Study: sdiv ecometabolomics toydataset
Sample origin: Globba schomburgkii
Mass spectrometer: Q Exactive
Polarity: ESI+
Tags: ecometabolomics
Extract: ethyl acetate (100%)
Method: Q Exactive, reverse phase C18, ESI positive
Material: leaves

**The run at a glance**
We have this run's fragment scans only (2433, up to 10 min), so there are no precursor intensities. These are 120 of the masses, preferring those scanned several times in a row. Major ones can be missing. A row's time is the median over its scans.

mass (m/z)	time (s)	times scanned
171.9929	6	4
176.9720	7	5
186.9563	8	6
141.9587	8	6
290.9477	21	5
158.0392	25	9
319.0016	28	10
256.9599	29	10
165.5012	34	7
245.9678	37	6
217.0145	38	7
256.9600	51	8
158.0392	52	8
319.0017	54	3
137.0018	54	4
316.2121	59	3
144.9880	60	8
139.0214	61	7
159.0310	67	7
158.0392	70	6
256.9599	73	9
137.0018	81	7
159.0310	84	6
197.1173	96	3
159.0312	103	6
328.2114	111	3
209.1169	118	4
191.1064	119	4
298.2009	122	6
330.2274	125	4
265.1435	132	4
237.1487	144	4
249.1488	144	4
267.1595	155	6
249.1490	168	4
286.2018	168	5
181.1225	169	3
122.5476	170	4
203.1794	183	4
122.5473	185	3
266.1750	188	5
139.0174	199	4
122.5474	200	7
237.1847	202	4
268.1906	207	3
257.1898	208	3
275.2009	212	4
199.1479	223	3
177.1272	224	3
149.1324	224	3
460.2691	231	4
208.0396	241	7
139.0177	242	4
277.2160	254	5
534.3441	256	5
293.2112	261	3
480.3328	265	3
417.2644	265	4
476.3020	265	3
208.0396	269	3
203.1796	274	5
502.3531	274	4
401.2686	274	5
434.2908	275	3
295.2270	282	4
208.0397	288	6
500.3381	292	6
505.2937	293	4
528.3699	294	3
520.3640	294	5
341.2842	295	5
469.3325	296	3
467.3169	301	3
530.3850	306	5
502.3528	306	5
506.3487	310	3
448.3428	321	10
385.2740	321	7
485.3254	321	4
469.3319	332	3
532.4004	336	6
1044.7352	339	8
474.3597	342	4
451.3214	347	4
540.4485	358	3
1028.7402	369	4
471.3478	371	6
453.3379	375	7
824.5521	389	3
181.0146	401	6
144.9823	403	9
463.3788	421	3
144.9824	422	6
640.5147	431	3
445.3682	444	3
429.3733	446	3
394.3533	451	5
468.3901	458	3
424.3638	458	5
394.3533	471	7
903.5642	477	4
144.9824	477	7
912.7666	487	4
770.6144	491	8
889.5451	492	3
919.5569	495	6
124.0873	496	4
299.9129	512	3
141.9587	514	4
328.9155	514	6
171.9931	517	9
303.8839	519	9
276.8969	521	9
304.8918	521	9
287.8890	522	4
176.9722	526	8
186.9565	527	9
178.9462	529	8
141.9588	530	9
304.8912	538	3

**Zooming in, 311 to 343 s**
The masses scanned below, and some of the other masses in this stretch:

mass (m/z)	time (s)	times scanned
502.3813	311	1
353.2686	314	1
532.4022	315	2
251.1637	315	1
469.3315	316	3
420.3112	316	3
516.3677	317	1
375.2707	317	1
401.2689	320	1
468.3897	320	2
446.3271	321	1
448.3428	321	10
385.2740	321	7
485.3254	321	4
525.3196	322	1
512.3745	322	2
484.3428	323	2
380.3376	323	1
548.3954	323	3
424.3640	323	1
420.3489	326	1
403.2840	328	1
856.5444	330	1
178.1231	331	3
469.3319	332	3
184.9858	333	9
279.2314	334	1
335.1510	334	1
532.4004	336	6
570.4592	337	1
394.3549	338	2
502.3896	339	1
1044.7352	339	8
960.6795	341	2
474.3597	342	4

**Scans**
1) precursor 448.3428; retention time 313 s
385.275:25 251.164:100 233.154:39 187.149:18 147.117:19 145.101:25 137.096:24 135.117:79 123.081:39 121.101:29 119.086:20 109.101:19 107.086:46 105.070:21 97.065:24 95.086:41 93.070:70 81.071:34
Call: Composition C27H46NO4+; not identified further.

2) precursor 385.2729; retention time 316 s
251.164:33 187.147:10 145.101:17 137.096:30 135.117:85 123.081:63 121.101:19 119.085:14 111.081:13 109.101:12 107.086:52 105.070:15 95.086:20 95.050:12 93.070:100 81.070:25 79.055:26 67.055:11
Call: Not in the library, but it fragments like 7-ethenyl-1,4a,7-trimethyl-6-oxo-2,3,4,8,8a,9,10,10a-octahydrophenanthrene-1-carboxylic acid (C=CC1(C)CC2CCC3C(C)(C(=O)O)CCCC3(C)C2=CC1=O) offset by +68.0626 = +C5H8. 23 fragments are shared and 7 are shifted. That gives C25H36O3 ([M+H]+). Treat the relationship as a lead only.

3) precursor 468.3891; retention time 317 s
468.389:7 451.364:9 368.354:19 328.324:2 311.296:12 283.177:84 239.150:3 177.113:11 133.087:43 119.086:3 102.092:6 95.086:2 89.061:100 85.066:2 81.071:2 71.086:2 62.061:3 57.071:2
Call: [M+NH4]+ of C24H50O7; a weak lead is Hexaethylene glycol monododecyl ether, CCCCCCCCCCCCOCCOCCOCCOCCOCCOCCO or something close to it. Class: Organooxygen compounds.

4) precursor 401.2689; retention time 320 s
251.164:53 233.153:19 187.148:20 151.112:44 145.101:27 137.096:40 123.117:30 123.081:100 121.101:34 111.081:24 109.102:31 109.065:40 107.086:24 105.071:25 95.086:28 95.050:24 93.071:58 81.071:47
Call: Composition C25H37O4+; not identified further.

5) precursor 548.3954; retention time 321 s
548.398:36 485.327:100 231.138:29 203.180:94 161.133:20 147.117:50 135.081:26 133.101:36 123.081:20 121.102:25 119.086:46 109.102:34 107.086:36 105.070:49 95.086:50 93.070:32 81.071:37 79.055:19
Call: Ion C32H54NO6+, likely [M+NH4]+ of C32H50O6; structure open.

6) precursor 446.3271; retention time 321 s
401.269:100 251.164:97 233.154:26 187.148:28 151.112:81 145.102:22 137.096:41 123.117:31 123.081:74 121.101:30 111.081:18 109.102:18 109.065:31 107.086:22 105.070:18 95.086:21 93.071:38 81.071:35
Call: Composition C27H44NO4+; not identified further.

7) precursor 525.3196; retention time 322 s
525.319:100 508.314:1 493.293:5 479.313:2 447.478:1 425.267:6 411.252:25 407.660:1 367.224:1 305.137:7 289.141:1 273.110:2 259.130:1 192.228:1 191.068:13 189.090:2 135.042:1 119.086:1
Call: Neutral losses: CH4O to 493.293. Tentative composition C30H46NaO6+.

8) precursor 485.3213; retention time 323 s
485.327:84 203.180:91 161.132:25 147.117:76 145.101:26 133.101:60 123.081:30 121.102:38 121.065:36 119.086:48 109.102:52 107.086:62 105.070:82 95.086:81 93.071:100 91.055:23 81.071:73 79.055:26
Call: Composition C30H45O5+; not identified further.

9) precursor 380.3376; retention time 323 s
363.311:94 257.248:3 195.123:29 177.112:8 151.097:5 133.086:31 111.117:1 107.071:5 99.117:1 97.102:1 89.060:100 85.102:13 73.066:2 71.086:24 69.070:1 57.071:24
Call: Neutral losses: NH3 to 363.311. [M+NH4]+ of C20H42O5; probably 3,6,9,12-Tetraoxatetracosan-1-ol, CCCCCCCCCCCCOCCOCCOCCOCCO or a near isomer. Class: Organooxygen compounds.

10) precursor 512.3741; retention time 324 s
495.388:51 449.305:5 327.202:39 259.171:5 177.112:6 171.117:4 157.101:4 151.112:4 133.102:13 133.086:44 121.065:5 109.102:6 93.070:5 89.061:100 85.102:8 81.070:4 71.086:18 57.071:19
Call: Fragments with one fitting formula: 133.102 C10H13+, 89.061 C4H9O2+, 85.102 C6H13+, 71.086 C5H11+, 57.071 C4H9+. Possible markers: 89.061 (polyethylene glycol unit).

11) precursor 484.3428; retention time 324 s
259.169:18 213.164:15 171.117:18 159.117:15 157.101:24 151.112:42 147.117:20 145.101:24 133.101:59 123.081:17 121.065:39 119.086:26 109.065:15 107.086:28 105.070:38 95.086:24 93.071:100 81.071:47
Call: Tentative composition C30H46NO4+.

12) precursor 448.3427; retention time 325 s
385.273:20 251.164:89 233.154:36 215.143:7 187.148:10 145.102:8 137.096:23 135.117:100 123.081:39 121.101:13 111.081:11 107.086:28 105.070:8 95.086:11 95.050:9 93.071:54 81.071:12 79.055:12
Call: Composition C27H46NO4+; not identified further.

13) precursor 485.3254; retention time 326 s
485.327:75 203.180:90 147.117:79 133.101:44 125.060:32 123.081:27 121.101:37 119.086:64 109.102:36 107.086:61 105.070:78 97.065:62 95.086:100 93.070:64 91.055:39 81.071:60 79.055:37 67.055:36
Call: Composition C30H45O5+; not identified further.

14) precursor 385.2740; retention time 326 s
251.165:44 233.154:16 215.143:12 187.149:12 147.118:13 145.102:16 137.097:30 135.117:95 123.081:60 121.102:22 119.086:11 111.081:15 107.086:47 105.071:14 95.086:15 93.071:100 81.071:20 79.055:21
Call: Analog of 7-ethenyl-1,4a,7-trimethyl-6-oxo-2,3,4,8,8a,9,10,10a-octahydrophenanthrene-1-carboxylic acid (C=CC1(C)CC2CCC3C(C)(C(=O)O)CCCC3(C)C2=CC1=O); mass difference +68.0626, +C5H8. (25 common, 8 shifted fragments) So [M+H]+ of C25H36O3. The link is tentative.

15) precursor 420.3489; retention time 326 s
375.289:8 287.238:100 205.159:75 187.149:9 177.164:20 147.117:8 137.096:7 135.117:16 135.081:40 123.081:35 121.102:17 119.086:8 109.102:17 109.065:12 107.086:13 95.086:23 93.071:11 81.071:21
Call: Tentative composition C26H46NO3+.

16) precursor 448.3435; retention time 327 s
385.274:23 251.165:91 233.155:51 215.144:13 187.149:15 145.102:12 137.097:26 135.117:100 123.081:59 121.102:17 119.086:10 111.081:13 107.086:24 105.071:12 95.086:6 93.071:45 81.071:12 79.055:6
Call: Composition C27H46NO4+; not identified further.

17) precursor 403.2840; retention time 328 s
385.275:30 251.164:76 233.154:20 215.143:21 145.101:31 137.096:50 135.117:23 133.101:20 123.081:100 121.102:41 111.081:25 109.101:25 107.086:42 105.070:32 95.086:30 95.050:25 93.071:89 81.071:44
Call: Composition C25H39O4+; not identified further.

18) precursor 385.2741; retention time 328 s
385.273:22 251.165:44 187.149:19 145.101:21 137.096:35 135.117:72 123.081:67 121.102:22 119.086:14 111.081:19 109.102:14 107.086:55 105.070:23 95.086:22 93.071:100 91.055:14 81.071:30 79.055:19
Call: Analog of 7-ethenyl-1,4a,7-trimethyl-6-oxo-2,3,4,8,8a,9,10,10a-octahydrophenanthrene-1-carboxylic acid (C=CC1(C)CC2CCC3C(C)(C(=O)O)CCCC3(C)C2=CC1=O); mass difference +68.0626, +C5H8. 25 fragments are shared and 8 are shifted. Formula C25H36O3, [M+H]+. The formula is firmer than the structure.

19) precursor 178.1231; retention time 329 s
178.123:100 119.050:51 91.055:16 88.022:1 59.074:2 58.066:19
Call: Composition C11H16NO+; not identified further.
Chance of each structure for C11H16NO [M]+: (3-formylphenyl)methyl-trimethylazanium, C[N+](C)(C)Cc1cccc(C=O)c1 (34%); (2-formylphenyl)methyl-trimethylazanium, C[N+](C)(C)Cc1ccccc1C=O (27%); trimethyl(phenacyl)azanium, C[N+](C)(C)CC(=O)c1ccccc1 (16%); (4-formylphenyl)methyl-trimethylazanium, C[N+](C)(C)Cc1ccc(C=O)cc1 (4%); something else (19%)

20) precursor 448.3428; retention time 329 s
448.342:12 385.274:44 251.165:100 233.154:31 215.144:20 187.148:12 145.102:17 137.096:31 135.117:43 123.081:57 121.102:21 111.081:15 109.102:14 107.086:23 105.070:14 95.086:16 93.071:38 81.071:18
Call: Composition C27H46NO4+; not identified further.

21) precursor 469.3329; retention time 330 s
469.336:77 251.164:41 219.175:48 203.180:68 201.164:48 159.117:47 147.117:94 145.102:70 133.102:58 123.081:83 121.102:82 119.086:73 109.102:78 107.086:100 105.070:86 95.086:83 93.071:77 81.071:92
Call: Composition C30H45O4+; not identified further. Class: Prenol lipids.

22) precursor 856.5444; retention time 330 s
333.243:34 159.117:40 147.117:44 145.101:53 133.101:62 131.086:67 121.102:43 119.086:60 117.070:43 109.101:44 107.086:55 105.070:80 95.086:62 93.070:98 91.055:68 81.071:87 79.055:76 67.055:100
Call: Fragments with one fitting formula: 105.070 C8H9+, 93.070 C7H9+, 81.071 C6H9+, 79.055 C6H7+, 67.055 C5H7+.

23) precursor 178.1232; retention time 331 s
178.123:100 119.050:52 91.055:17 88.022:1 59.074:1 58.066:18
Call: Composition C11H16NO+; not identified further. Class: Benzene and substituted derivatives.
Chance of each structure for C11H16NO [M]+: (3-formylphenyl)methyl-trimethylazanium, C[N+](C)(C)Cc1cccc(C=O)c1 (34%); (2-formylphenyl)methyl-trimethylazanium, C[N+](C)(C)Cc1ccccc1C=O (27%); trimethyl(phenacyl)azanium, C[N+](C)(C)CC(=O)c1ccccc1 (16%); (4-formylphenyl)methyl-trimethylazanium, C[N+](C)(C)Cc1ccc(C=O)cc1 (4%); something else (19%)

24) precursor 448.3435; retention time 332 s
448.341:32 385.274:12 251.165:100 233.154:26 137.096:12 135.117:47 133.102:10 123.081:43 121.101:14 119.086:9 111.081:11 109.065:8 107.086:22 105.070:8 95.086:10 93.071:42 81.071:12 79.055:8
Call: Composition C27H46NO4+; not identified further.

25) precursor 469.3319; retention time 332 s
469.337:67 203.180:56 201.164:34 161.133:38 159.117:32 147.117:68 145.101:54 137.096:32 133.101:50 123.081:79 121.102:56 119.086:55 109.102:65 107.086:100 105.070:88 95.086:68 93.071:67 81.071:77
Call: [M+H]+ of C30H44O4; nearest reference C12=C3CC(C)(C(=O)O)CCC3(C)CCC1(C)C1(C)CCC3C(C)(C)C(=O)CCC3(C)C1C(=O)C2, or a close isomer.

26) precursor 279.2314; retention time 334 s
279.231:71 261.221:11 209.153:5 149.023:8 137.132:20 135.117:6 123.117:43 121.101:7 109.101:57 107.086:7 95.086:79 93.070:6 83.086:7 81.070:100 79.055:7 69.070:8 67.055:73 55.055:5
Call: Composition C18H31O2+; not identified further.

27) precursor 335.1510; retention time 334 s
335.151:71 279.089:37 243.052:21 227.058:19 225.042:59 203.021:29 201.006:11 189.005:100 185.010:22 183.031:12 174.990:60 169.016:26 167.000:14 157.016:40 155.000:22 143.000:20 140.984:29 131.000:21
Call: Likely nickel adduct ion: NiC16H27N3O+.

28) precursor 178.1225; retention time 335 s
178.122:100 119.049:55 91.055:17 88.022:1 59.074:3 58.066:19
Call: Composition C11H16NO+; not identified further. Class: Benzene and substituted derivatives.
Chance of each structure for C11H16NO [M]+: (3-formylphenyl)methyl-trimethylazanium, C[N+](C)(C)Cc1cccc(C=O)c1 (34%); (2-formylphenyl)methyl-trimethylazanium, C[N+](C)(C)Cc1ccccc1C=O (27%); trimethyl(phenacyl)azanium, C[N+](C)(C)CC(=O)c1ccccc1 (16%); (4-formylphenyl)methyl-trimethylazanium, C[N+](C)(C)Cc1ccc(C=O)cc1 (4%); something else (19%)

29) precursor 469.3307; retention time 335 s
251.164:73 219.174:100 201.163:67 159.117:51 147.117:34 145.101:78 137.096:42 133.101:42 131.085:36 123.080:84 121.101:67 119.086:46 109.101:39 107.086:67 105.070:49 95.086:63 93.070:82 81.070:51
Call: Composition C30H45O4+; not identified further.

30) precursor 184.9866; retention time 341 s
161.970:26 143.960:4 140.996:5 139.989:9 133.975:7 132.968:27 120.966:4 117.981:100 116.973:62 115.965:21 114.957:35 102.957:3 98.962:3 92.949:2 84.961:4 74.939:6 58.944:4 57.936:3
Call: Reads as inorganic or metal-containing ion.

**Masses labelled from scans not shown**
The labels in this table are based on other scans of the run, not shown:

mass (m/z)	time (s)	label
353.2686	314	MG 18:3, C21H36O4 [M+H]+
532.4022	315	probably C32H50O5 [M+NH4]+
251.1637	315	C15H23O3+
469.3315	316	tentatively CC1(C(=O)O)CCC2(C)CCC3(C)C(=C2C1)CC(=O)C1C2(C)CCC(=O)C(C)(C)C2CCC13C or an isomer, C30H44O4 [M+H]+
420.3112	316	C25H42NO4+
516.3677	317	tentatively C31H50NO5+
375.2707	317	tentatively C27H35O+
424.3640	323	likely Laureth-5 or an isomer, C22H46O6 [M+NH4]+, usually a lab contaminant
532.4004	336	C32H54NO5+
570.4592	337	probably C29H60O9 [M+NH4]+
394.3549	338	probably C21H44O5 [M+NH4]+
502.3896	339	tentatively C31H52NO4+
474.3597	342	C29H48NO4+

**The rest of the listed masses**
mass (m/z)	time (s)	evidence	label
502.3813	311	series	probably an ethoxylated polymer, one of a series 44.026 Da apart in neutral mass
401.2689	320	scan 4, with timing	C25H37O4+, though it may just be [M+K]+ of the molecule that gives 380.3376 (likely 3,6,9,12-Tetraoxatetracosan-1-ol or an isomer), usually a lab contaminant
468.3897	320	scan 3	tentatively Hexaethylene glycol monododecyl ether or an isomer, C24H50O7 [M+NH4]+, usually a lab contaminant
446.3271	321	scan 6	C27H44NO4+
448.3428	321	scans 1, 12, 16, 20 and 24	C27H46NO4+
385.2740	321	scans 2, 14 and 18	probably C25H36O3 [M+H]+
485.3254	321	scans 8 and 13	C30H45O5+
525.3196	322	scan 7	tentatively C30H46NaO6+
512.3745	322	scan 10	not assigned
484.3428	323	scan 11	tentatively C30H46NO4+
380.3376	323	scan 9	likely 3,6,9,12-Tetraoxatetracosan-1-ol or an isomer, C20H42O5 [M+NH4]+, usually a lab contaminant
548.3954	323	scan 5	probably C32H50O6 [M+NH4]+
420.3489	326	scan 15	tentatively C26H46NO3+
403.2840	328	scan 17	C25H39O4+
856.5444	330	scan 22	not assigned
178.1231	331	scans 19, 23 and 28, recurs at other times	C11H16NO+ (perhaps background, or a peak's tail)
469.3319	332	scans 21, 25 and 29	tentatively CC1(C(=O)O)CCC2(C)CCC3(C)C(=C2C1)CC(=O)C1C2(C)CCC(=O)C(C)(C)C2CCC13C or an isomer, C30H44O4 [M+H]+
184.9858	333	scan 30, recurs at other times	probably an inorganic or metal-containing ion (perhaps background, or a peak's tail)
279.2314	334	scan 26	C18H31O2+
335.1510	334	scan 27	probably a nickel adduct ion
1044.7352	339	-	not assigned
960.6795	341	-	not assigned